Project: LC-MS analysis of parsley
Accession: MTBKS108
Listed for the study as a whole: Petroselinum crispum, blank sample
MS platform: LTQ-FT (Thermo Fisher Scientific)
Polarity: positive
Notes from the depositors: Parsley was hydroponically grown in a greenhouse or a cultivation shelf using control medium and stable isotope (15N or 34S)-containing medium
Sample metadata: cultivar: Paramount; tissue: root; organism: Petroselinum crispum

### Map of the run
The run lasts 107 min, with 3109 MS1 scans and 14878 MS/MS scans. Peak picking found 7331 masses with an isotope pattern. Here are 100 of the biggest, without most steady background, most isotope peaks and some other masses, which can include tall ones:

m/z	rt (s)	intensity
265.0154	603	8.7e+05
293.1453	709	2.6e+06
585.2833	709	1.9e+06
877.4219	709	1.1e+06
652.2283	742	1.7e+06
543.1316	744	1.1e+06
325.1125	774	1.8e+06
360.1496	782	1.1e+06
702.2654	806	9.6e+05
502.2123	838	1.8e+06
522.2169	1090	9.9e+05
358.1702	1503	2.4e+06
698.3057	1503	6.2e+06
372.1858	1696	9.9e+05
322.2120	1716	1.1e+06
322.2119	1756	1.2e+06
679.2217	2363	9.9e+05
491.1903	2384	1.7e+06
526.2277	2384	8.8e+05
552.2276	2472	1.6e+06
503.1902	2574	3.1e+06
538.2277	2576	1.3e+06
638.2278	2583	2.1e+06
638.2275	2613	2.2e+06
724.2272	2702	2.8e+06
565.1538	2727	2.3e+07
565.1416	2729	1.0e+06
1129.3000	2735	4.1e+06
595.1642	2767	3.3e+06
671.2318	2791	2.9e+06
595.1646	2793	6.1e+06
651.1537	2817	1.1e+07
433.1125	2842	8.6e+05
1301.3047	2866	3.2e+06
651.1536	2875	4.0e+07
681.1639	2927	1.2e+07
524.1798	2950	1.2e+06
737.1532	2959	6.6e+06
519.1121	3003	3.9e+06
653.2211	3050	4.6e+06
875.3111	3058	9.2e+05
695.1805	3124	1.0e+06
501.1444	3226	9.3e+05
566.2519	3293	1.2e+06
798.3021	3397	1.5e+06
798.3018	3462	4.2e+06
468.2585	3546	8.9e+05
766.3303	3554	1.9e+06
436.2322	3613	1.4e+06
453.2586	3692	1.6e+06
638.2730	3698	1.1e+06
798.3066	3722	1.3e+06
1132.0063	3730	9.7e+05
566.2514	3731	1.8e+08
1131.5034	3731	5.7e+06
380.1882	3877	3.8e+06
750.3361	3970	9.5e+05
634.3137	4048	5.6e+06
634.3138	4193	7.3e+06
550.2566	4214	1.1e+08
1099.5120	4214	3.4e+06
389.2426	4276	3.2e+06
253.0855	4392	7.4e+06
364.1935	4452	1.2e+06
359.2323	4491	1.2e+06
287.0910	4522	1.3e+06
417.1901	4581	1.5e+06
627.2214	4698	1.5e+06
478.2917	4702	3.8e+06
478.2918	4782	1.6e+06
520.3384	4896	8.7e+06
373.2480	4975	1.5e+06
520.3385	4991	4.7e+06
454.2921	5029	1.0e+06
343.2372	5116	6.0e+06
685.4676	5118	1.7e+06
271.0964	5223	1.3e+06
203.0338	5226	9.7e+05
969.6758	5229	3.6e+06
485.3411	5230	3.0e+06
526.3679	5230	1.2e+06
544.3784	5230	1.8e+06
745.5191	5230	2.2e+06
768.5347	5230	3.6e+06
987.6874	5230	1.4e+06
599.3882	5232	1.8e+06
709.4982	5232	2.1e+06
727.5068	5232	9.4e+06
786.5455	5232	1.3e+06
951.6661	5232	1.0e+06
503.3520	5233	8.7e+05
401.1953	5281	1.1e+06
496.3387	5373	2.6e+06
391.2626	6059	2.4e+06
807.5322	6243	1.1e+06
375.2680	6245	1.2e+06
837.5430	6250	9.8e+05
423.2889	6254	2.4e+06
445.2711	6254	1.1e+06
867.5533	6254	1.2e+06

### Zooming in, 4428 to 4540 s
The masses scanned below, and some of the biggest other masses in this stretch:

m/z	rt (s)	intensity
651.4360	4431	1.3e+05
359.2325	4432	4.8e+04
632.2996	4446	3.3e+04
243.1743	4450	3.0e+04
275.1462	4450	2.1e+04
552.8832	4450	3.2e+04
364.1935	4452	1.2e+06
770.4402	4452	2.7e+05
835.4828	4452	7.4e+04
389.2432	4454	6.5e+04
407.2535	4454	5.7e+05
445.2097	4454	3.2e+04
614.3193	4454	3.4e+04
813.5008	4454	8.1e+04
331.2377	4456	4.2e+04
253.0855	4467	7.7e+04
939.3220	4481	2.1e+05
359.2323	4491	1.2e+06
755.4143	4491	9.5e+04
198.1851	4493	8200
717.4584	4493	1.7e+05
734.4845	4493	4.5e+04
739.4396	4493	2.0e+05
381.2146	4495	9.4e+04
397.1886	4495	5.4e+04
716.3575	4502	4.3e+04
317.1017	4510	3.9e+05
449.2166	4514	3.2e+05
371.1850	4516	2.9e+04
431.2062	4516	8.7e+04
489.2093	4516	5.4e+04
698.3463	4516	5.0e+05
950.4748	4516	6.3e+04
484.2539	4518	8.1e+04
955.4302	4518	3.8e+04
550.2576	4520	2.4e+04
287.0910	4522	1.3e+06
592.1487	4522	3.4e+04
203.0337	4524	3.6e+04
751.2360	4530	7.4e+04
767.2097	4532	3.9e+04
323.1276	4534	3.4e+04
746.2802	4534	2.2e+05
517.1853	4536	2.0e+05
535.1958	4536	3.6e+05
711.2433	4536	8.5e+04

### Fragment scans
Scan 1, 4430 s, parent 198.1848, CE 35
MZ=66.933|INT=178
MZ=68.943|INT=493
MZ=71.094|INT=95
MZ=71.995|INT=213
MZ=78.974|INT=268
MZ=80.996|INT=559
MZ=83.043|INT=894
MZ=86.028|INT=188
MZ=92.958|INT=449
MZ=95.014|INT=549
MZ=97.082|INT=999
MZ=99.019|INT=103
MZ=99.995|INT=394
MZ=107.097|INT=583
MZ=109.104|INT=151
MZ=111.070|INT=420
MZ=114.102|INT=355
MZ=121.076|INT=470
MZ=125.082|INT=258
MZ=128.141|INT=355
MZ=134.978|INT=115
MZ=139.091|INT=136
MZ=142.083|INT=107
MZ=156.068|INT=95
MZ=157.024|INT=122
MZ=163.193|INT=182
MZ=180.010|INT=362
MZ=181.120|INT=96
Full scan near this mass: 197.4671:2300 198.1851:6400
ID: Tentative composition C12H24NO+. This scan alone may not settle the call. Some main peaks are unassigned, so the spectrum may be mixed.

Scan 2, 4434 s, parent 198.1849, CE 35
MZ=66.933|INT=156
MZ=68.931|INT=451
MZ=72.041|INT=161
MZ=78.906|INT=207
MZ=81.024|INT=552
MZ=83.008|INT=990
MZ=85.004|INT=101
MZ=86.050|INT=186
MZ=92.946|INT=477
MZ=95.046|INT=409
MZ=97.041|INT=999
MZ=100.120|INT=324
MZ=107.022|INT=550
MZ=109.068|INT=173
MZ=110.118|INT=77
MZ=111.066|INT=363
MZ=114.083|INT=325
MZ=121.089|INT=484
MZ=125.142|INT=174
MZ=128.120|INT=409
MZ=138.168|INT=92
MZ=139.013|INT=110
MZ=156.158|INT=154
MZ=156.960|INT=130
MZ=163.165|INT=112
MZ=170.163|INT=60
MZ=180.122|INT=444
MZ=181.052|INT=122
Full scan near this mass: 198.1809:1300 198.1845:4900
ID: Tentative composition C12H24NO+. This scan alone may not settle the call. Some main peaks are unassigned, so the spectrum may be mixed.

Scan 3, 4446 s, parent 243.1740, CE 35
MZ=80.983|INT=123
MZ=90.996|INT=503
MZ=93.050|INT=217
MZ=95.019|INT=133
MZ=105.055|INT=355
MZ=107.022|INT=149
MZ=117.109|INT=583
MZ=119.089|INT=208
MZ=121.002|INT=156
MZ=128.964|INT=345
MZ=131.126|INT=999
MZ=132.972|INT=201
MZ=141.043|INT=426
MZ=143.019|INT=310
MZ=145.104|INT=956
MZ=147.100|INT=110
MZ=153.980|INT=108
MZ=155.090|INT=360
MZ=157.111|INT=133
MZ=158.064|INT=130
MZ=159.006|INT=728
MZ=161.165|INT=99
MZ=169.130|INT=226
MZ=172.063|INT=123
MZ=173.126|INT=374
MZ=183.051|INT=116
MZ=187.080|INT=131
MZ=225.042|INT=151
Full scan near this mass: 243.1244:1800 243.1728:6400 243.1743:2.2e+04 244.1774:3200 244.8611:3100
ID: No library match. Formula: undetermined.

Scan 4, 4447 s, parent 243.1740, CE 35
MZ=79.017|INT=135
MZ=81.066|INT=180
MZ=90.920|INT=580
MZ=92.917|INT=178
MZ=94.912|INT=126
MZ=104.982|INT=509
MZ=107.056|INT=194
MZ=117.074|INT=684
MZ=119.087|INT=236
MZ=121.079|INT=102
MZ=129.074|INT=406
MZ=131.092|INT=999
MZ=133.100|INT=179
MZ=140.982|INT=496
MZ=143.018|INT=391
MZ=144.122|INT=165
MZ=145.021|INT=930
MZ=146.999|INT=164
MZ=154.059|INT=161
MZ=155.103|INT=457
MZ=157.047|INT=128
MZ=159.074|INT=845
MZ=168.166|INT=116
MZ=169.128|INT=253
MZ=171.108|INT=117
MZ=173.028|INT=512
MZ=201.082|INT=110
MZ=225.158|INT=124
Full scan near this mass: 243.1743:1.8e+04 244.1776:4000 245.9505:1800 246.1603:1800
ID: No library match. Formula: undetermined. Fragments with one fitting formula: 79.017 C5H3O+.

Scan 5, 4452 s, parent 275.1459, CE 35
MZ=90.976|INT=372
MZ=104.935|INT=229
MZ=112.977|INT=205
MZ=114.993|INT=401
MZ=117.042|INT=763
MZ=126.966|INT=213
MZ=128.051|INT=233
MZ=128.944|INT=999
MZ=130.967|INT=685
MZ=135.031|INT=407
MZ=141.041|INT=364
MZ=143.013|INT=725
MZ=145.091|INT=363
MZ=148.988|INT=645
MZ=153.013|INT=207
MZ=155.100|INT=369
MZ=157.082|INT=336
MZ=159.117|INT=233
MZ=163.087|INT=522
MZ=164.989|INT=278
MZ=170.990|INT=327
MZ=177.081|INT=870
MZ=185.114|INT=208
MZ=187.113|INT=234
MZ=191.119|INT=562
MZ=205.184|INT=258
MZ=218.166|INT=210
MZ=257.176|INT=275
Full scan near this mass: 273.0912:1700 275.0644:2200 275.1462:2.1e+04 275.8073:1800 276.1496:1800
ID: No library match. Formula: undetermined. Fragments with one fitting formula: 159.117 C12H15+.

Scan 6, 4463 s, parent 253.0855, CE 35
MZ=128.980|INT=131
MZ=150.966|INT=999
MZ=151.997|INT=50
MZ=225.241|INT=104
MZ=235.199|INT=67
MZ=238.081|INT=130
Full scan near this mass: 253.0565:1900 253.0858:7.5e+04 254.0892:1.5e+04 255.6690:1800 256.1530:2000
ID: Tentative composition C16H13O3+. This scan alone may not settle the call. Some main peaks are unassigned, so the spectrum may be mixed.

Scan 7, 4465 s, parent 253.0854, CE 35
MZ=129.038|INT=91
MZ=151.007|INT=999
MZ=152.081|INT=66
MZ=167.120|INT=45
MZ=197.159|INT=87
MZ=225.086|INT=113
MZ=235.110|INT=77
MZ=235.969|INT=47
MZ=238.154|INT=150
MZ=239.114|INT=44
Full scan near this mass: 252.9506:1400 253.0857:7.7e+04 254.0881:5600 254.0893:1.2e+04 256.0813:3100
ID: Tentative composition C16H13O3+. This scan alone may not settle the call. Some main peaks are unassigned, so the spectrum may be mixed.

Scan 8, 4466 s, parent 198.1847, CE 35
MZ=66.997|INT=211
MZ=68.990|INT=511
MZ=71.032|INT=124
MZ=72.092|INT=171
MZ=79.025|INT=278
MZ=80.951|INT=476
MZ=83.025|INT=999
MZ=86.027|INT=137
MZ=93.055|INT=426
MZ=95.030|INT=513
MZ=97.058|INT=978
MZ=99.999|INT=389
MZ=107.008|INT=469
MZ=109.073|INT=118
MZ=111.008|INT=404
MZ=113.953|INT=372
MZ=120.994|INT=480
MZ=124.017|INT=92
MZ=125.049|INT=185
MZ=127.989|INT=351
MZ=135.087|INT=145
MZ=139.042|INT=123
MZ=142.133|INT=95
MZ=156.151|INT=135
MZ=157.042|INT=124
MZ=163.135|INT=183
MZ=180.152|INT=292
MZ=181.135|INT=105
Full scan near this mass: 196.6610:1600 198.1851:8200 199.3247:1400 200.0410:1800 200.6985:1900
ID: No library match. Formula: undetermined.

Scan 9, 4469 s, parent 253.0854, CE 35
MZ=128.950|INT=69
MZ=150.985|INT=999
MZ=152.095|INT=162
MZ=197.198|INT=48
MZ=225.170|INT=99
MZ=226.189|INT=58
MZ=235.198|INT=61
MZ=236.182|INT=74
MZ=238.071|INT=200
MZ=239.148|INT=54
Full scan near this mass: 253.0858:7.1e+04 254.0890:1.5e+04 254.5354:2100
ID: Tentative composition C16H13O3+. This scan alone may not settle the call.

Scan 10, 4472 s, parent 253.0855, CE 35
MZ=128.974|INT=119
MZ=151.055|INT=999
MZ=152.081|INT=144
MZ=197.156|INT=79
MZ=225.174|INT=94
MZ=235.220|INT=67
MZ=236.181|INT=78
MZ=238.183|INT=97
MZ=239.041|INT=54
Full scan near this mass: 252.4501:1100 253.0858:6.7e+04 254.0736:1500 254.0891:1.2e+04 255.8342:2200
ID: Tentative composition C16H13O3+. This scan alone may not settle the call.
Fragment ions: m/z 151.055 C12H7+ (loss of C4H6O3)

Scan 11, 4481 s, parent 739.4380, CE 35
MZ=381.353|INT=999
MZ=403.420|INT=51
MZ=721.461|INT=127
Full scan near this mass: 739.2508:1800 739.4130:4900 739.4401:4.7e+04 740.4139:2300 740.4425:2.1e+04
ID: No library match. Tentative formulas, best first: C41H64NaO10+ 0.28.

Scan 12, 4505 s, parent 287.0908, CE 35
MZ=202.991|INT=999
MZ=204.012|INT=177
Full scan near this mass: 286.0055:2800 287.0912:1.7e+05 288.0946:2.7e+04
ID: Tentative composition C16H15O5+. This scan alone may not settle the call. Some main peaks are unassigned, so the spectrum may be mixed.

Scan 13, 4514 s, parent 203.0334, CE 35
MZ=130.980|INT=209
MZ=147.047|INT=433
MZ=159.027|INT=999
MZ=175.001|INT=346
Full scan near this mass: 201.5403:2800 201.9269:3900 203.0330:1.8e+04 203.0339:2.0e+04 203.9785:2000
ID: Tentative composition C11H7O4+. Possibly formed in the source. Some main peaks are unassigned, so the spectrum may be mixed.

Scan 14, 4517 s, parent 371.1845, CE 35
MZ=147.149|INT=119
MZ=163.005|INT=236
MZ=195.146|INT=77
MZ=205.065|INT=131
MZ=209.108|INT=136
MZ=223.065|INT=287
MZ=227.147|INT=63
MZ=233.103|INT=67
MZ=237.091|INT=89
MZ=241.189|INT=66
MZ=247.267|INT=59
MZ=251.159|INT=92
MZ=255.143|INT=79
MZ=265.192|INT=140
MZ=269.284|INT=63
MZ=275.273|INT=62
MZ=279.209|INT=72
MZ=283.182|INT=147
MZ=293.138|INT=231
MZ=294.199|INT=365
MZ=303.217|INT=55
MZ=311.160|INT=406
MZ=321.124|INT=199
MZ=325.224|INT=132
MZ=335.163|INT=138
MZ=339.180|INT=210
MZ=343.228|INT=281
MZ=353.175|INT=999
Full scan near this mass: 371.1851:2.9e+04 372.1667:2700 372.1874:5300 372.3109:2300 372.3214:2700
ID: Tentative composition C22H27O5+. Some main peaks are unassigned, so the spectrum may be mixed.

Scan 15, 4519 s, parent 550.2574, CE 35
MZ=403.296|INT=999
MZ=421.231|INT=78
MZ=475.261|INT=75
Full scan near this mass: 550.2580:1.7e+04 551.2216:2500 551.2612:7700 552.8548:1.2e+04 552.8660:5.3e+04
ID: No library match. Tentative formulas, best first: C27H40N3O7S+ 0.12.

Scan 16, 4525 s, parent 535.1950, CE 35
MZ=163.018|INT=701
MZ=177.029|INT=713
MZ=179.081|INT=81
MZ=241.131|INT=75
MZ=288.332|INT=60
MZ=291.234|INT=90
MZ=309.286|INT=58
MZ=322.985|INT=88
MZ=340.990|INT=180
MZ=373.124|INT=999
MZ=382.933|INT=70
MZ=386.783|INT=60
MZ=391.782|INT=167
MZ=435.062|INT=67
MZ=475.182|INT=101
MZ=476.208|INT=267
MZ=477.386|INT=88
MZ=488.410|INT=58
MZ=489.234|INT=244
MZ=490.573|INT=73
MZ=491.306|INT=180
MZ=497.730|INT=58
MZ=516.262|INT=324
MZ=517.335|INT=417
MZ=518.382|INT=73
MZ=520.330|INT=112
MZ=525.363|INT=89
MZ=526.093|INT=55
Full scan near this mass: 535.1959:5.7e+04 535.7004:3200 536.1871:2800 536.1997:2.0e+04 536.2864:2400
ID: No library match. Formula: undetermined.

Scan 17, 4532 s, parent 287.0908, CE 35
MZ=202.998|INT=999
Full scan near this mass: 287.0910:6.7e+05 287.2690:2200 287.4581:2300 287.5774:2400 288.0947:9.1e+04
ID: Tentative composition C16H15O5+. This scan alone may not settle the call.
Possible structures for C16H14O5 [M+H]+ (probability): 0.21 Oxypeucedanin, CC1(C)OC1COc1c2ccoc2cc2oc(=O)ccc12 | 0.05 Pabulenol, C=C(C)C(O)COc1c2ccoc2cc2oc(=O)ccc12 | 0.74 other

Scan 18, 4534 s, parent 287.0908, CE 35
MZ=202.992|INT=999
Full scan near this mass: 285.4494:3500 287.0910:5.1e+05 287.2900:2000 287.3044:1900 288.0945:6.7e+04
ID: Tentative composition C16H15O5+. This scan alone may not settle the call. Some main peaks are unassigned, so the spectrum may be mixed.

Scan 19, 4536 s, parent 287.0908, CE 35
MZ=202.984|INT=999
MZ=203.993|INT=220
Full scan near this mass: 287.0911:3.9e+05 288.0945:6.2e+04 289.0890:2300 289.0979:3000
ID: Tentative composition C16H15O5+. This scan alone may not settle the call. Some main peaks are unassigned, so the spectrum may be mixed.

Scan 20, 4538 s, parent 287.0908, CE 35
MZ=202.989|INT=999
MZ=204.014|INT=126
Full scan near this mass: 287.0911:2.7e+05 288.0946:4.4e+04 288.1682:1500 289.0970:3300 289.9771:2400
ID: Tentative composition C16H15O5+. This scan alone may not settle the call. Some main peaks are unassigned, so the spectrum may be mixed.

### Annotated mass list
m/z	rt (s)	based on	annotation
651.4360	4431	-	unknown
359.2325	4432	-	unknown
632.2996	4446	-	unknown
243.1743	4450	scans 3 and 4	unknown
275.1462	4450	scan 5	unknown
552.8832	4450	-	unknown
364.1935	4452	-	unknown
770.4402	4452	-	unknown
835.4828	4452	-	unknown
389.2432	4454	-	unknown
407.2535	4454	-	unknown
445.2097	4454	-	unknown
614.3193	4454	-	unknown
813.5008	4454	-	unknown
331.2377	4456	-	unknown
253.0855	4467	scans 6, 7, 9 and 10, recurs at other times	tentatively C16H13O3+ (the spectrum may be mixed) (perhaps background, or a peak's tail)
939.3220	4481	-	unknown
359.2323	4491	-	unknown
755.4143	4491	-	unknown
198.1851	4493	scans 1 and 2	tentatively C12H24NO+ (the spectrum may be mixed)
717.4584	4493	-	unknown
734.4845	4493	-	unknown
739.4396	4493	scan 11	unknown
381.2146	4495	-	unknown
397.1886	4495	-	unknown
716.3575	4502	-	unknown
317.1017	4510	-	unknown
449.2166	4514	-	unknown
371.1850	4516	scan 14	tentatively C22H27O5+ (the spectrum may be mixed)
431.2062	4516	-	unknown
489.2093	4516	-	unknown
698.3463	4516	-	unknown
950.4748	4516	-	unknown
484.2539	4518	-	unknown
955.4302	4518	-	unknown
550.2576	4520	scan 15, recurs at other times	unknown (perhaps background, or a peak's tail)
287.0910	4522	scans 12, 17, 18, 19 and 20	tentatively C16H15O5+ (the spectrum may be mixed)
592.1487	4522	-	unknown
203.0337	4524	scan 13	tentatively C11H7O4+ (the spectrum may be mixed)
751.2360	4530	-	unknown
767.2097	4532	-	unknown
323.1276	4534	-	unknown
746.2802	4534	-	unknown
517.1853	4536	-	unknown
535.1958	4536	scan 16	unknown
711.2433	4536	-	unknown